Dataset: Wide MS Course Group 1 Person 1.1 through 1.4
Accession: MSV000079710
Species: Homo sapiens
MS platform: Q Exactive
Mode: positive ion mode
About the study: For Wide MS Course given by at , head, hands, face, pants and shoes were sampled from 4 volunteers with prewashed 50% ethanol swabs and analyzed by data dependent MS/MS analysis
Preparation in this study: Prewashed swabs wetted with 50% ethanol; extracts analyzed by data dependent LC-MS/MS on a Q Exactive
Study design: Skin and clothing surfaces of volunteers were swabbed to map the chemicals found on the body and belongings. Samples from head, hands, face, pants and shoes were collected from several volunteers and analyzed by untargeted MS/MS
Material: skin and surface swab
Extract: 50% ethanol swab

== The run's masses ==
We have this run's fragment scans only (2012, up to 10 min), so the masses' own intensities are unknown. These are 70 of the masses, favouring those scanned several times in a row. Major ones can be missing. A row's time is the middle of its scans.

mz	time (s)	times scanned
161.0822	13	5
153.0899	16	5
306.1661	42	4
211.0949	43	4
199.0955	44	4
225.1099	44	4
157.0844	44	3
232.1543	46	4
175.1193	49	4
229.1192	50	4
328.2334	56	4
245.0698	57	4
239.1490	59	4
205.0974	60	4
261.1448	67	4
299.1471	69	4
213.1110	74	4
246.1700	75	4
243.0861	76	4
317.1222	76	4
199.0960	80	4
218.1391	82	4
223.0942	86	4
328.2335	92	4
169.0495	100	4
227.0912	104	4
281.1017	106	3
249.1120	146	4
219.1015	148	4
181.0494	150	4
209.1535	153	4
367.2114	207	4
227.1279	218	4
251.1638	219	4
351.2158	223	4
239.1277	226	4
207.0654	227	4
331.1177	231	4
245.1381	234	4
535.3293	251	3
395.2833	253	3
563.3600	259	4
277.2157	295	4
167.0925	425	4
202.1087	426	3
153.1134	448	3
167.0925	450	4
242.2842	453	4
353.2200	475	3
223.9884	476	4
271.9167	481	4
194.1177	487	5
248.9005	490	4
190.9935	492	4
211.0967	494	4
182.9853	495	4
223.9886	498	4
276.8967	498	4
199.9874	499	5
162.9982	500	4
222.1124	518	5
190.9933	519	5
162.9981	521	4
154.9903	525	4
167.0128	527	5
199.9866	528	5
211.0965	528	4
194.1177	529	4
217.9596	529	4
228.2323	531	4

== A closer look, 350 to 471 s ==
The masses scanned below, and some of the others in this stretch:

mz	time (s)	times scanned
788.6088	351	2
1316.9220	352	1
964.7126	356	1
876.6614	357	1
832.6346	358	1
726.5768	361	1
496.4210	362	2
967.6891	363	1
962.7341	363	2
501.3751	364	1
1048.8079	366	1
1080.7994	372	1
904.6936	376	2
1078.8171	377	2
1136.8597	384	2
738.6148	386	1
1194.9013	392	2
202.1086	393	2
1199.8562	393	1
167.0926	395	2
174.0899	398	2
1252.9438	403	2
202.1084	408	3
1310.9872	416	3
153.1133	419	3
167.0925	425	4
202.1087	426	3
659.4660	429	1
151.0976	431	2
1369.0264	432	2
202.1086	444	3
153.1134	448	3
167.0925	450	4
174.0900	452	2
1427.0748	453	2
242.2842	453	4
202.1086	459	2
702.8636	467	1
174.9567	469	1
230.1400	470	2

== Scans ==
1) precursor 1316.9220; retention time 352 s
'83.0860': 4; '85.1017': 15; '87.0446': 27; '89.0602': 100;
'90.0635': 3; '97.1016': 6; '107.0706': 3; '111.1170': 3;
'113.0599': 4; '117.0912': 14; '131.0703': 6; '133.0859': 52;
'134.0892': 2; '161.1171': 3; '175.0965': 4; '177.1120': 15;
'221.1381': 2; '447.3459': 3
[M+NH4]+ of C64H130O25; a weak lead is CCCCCCCCCCCCCCCCOCCOCCOCCOCCOCCOCCOCCOCCOCCOCCOCCOCCOCCOCCOCCOCCOCCOCCOCCOCCOCCOCCOCCOCCO or something close to it. Estimated probability 0.53.
Peak formulas, by exact mass: 177.1120 = C8H17O4+; 133.0859 = C6H13O3+; 131.0703 = C6H11O3+; 117.0912 = C6H13O2+; 113.0599 = C6H9O2+; 97.1016 = C7H13+; 89.0602 = C4H9O2+; 87.0446 = C4H7O2+; 85.1017 = C6H13+; 83.0860 = C6H11+

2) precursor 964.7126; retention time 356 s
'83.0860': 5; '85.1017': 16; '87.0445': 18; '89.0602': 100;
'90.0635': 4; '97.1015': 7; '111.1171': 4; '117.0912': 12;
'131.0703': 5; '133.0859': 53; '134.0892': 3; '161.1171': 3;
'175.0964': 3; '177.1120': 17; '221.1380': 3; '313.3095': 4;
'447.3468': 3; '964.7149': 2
Likely formula C48H98O17 ([M+NH4]+, ion C48H102NO17+). Estimated probability 0.96.
Peak formulas, by exact mass: 964.7149 = precursor; 177.1120 = C8H17O4+; 133.0859 = C6H13O3+; 131.0703 = C6H11O3+; 117.0912 = C6H13O2+; 97.1015 = C7H13+; 89.0602 = C4H9O2+; 87.0445 = C4H7O2+; 85.1017 = C6H13+; 83.0860 = C6H11+

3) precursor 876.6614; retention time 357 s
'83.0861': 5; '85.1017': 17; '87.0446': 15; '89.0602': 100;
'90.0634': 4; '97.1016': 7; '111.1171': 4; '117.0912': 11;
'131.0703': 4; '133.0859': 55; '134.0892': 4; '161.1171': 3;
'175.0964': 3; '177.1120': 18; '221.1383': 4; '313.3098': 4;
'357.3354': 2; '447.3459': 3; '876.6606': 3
Likely formula C44H90O15 ([M+NH4]+, ion C44H94NO15+). Estimated probability 0.96.
Possible structures for C44H90O15 [M+NH4]+ (probability): CCCCCCCCCCCCCCCCOCCOCCOCCOCCOCCOCCOCCOCCOCCOCCOCCOCCOCCOCCO (0.43); other (0.57)
Peak formulas, by exact mass: 876.6606 = precursor; 313.3098 = C20H41O2+; 177.1120 = C8H17O4+; 133.0859 = C6H13O3+; 131.0703 = C6H11O3+; 117.0912 = C6H13O2+; 97.1016 = C7H13+; 89.0602 = C4H9O2+; 87.0446 = C4H7O2+; 85.1017 = C6H13+; 83.0861 = C6H11+

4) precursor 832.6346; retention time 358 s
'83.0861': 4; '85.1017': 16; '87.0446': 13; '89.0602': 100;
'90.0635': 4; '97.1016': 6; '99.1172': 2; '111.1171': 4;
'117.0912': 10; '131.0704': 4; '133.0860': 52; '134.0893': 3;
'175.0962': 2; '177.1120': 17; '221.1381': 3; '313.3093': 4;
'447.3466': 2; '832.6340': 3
[M+NH4]+ of C42H86O14; a weak lead is CCCCCCCCCCCCCCCCOCCOCCOCCOCCOCCOCCOCCOCCOCCOCCOCCOCCOCCO or something close to it. Estimated probability 0.52.
Peak formulas, by exact mass: 832.6340 = precursor; 177.1120 = C8H17O4+; 133.0860 = C6H13O3+; 131.0704 = C6H11O3+; 117.0912 = C6H13O2+; 97.1016 = C7H13+; 89.0602 = C4H9O2+; 87.0446 = C4H7O2+; 85.1017 = C6H13+; 83.0861 = C6H11+

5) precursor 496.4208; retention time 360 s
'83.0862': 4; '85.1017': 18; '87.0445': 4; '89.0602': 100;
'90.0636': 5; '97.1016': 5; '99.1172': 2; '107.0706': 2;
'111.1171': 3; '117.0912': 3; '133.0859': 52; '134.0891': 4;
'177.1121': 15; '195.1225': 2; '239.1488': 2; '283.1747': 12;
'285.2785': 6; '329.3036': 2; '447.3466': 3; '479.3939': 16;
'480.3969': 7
[M+NH4]+ of C26H54O7; a weak lead is 3,6,9,12,15,18-Hexaoxadotriacontan-1-ol, CCCCCCCCCCCCCCOCCOCCOCCOCCOCCOCCO or something close to it. Estimated probability 0.59. Class: Organooxygen compounds.
Peak formulas, by exact mass: 479.3939 = C26H55O7+ (NH3 lost); 283.1747 = C12H27O7+; 97.1016 = C7H13+; 85.1017 = C6H13+

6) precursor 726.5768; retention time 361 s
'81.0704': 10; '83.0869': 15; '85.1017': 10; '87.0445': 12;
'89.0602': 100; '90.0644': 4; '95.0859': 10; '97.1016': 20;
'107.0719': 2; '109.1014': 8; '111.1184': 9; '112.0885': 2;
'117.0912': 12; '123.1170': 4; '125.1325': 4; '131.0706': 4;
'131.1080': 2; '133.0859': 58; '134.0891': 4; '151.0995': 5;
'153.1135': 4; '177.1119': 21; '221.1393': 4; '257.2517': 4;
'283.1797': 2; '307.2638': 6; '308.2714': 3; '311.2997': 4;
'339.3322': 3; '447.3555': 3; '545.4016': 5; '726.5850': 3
[M+NH4]+ of C38H76O11; a weak lead is CCCCCCCCC=CCCCCCCCCOCCOCCOCCOCCOCCOCCOCCOCCOCCOCCO or something close to it. Estimated probability 0.59.
Peak formulas, by exact mass: 307.2638 = C20H35O2+; 131.0706 = C6H11O3+; 123.1170 = C9H15+; 117.0912 = C6H13O2+; 109.1014 = C8H13+; 97.1016 = C7H13+; 95.0859 = C7H11+; 87.0445 = C4H7O2+; 85.1017 = C6H13+; 81.0704 = C6H9+

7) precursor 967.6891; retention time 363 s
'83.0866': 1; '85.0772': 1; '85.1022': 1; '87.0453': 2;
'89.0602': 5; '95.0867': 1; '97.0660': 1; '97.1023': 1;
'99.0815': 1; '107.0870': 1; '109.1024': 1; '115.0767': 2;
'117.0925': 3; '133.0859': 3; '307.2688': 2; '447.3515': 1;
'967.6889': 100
Fragments with one fitting formula: 133.0859 C6H13O3+, 89.0602 C4H9O2+. Commonly read as 133.0859 (polyethylene glycol unit), 89.0602 (polyethylene glycol unit), though other structures fit. Formula: undetermined. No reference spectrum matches.

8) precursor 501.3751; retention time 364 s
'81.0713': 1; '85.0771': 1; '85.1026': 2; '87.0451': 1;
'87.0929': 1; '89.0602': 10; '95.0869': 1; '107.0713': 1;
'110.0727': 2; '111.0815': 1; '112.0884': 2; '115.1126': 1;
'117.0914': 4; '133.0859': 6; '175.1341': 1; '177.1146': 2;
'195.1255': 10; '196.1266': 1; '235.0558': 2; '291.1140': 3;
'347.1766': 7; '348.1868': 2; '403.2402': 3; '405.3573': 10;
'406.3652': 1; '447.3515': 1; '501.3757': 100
Comes out with scan 5, and together they fit one molecule, C26H54O7, as [M+NH4]+ there and [M+Na]+ here. The ion is then C26H54NaO7+.
Peak formulas, by exact mass: 501.3757 = precursor; 405.3573 = C23H49O5+ (C3H5NaO2 lost); 117.0914 = C6H13O2+; 115.1126 = C7H15O+; 111.0815 = C7H11O+; 107.0713 = C4H11O3+

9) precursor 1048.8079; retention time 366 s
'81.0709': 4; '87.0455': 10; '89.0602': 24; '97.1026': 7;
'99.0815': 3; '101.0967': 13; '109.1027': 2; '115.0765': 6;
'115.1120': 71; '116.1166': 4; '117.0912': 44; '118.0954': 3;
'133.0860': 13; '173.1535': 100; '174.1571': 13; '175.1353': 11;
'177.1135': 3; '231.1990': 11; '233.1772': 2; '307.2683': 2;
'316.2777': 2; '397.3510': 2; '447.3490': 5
Fragments with one fitting formula: 133.0860 C6H13O3+, 117.0912 C6H13O2+, 115.1120 C7H15O+, 101.0967 C6H13O+, 89.0602 C4H9O2+. Commonly read as 89.0602 (polyethylene glycol unit), though other structures fit. Formula: undetermined. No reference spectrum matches.

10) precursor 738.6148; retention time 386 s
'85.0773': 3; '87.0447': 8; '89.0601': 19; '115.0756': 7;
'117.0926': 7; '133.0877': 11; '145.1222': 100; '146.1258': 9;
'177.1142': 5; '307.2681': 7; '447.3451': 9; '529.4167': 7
Fragments with one fitting formula: 115.0756 C6H11O2+, 89.0601 C4H9O2+, 87.0447 C4H7O2+. Commonly read as 89.0601 (polyethylene glycol unit), though other structures fit. Formula: undetermined. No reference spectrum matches.

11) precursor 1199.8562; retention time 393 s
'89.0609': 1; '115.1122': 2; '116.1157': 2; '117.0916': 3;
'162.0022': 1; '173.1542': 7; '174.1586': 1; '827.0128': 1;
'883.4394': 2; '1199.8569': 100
Fragments with one fitting formula: 173.1542 C10H21O2+, 117.0916 C6H13O2+, 115.1122 C7H15O+. Formula: undetermined. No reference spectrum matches.

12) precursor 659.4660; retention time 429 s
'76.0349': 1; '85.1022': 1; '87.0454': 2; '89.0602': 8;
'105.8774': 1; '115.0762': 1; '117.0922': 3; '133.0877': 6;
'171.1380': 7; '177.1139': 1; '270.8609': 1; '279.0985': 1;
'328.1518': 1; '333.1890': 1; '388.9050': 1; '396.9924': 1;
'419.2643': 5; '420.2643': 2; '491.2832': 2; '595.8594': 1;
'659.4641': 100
Fragments with one fitting formula: 171.1380 C10H19O2+, 115.0762 C6H11O2+, 89.0602 C4H9O2+. Commonly read as 89.0602 (polyethylene glycol unit), though other structures fit. Formula: undetermined. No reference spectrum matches.

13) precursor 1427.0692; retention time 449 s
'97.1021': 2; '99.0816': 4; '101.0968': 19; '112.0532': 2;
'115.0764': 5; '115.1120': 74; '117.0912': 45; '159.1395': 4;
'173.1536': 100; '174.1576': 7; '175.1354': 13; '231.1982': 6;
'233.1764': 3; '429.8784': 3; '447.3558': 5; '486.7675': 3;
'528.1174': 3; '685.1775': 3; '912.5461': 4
Fragments with one fitting formula: 117.0912 C6H13O2+, 115.1120 C7H15O+, 101.0968 C6H13O+. Formula: undetermined. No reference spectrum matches.

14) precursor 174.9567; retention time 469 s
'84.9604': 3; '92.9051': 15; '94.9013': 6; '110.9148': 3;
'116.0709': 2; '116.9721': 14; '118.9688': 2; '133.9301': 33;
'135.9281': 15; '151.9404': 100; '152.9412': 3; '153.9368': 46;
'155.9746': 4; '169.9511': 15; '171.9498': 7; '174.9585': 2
Reads as inorganic or metal-containing ion. Estimated probability 0.80.

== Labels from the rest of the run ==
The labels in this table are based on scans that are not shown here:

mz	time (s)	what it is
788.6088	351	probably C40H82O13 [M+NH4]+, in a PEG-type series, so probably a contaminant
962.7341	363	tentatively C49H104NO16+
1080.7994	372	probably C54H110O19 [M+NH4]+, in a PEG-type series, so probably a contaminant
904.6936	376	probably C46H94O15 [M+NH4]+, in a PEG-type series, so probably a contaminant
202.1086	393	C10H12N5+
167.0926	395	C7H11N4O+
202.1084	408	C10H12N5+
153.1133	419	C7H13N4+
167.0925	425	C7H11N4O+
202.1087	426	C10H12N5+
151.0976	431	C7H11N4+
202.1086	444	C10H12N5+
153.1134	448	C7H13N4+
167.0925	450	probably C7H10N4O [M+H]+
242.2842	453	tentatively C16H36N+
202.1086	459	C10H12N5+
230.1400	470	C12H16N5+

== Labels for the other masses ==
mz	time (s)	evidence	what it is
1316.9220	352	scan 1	tentatively CCCCCCCCCCCCCCCCOCCOCCOCCOCCOCCOCCOCCOCCOCCOCCOCCOCCOCCOCCOCCOCCOCCOCCOCCOCCOCCOCCOCCOCCO or an isomer, C64H130O25 [M+NH4]+, usually a lab contaminant
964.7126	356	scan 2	probably C48H98O17 [M+NH4]+, in a PEG-type series, so probably a contaminant
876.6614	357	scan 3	probably C44H90O15 [M+NH4]+, in a PEG-type series, so probably a contaminant
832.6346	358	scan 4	tentatively CCCCCCCCCCCCCCCCOCCOCCOCCOCCOCCOCCOCCOCCOCCOCCOCCOCCOCCO or an isomer, C42H86O14 [M+NH4]+, usually a lab contaminant
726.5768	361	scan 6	tentatively CCCCCCCCC=CCCCCCCCCOCCOCCOCCOCCOCCOCCOCCOCCOCCOCCO or an isomer, C38H76O11 [M+NH4]+, usually a lab contaminant
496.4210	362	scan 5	tentatively 3,6,9,12,15,18-Hexaoxadotriacontan-1-ol or an isomer, C26H54O7 [M+NH4]+, usually a lab contaminant
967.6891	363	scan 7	unknown
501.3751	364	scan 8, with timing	probably [M+Na]+ of the molecule that gives 496.4210 (tentatively 3,6,9,12,15,18-Hexaoxadotriacontan-1-ol or an isomer), usually a lab contaminant
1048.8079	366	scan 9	unknown
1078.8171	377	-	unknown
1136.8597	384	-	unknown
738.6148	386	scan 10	unknown
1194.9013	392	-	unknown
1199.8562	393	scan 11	unknown
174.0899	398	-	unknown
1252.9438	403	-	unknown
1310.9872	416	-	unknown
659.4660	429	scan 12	unknown
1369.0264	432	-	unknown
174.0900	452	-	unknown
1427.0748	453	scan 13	unknown
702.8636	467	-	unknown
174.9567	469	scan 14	probably an inorganic or metal-containing ion

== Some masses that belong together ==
- At 362 s, 2 masses probably come from one molecule, tentatively 3,6,9,12,15,18-Hexaoxadotriacontan-1-ol or an isomer (C26H54O7), usually a lab contaminant: 496.4210 [M+NH4]+ and 501.3751 [M+Na]+.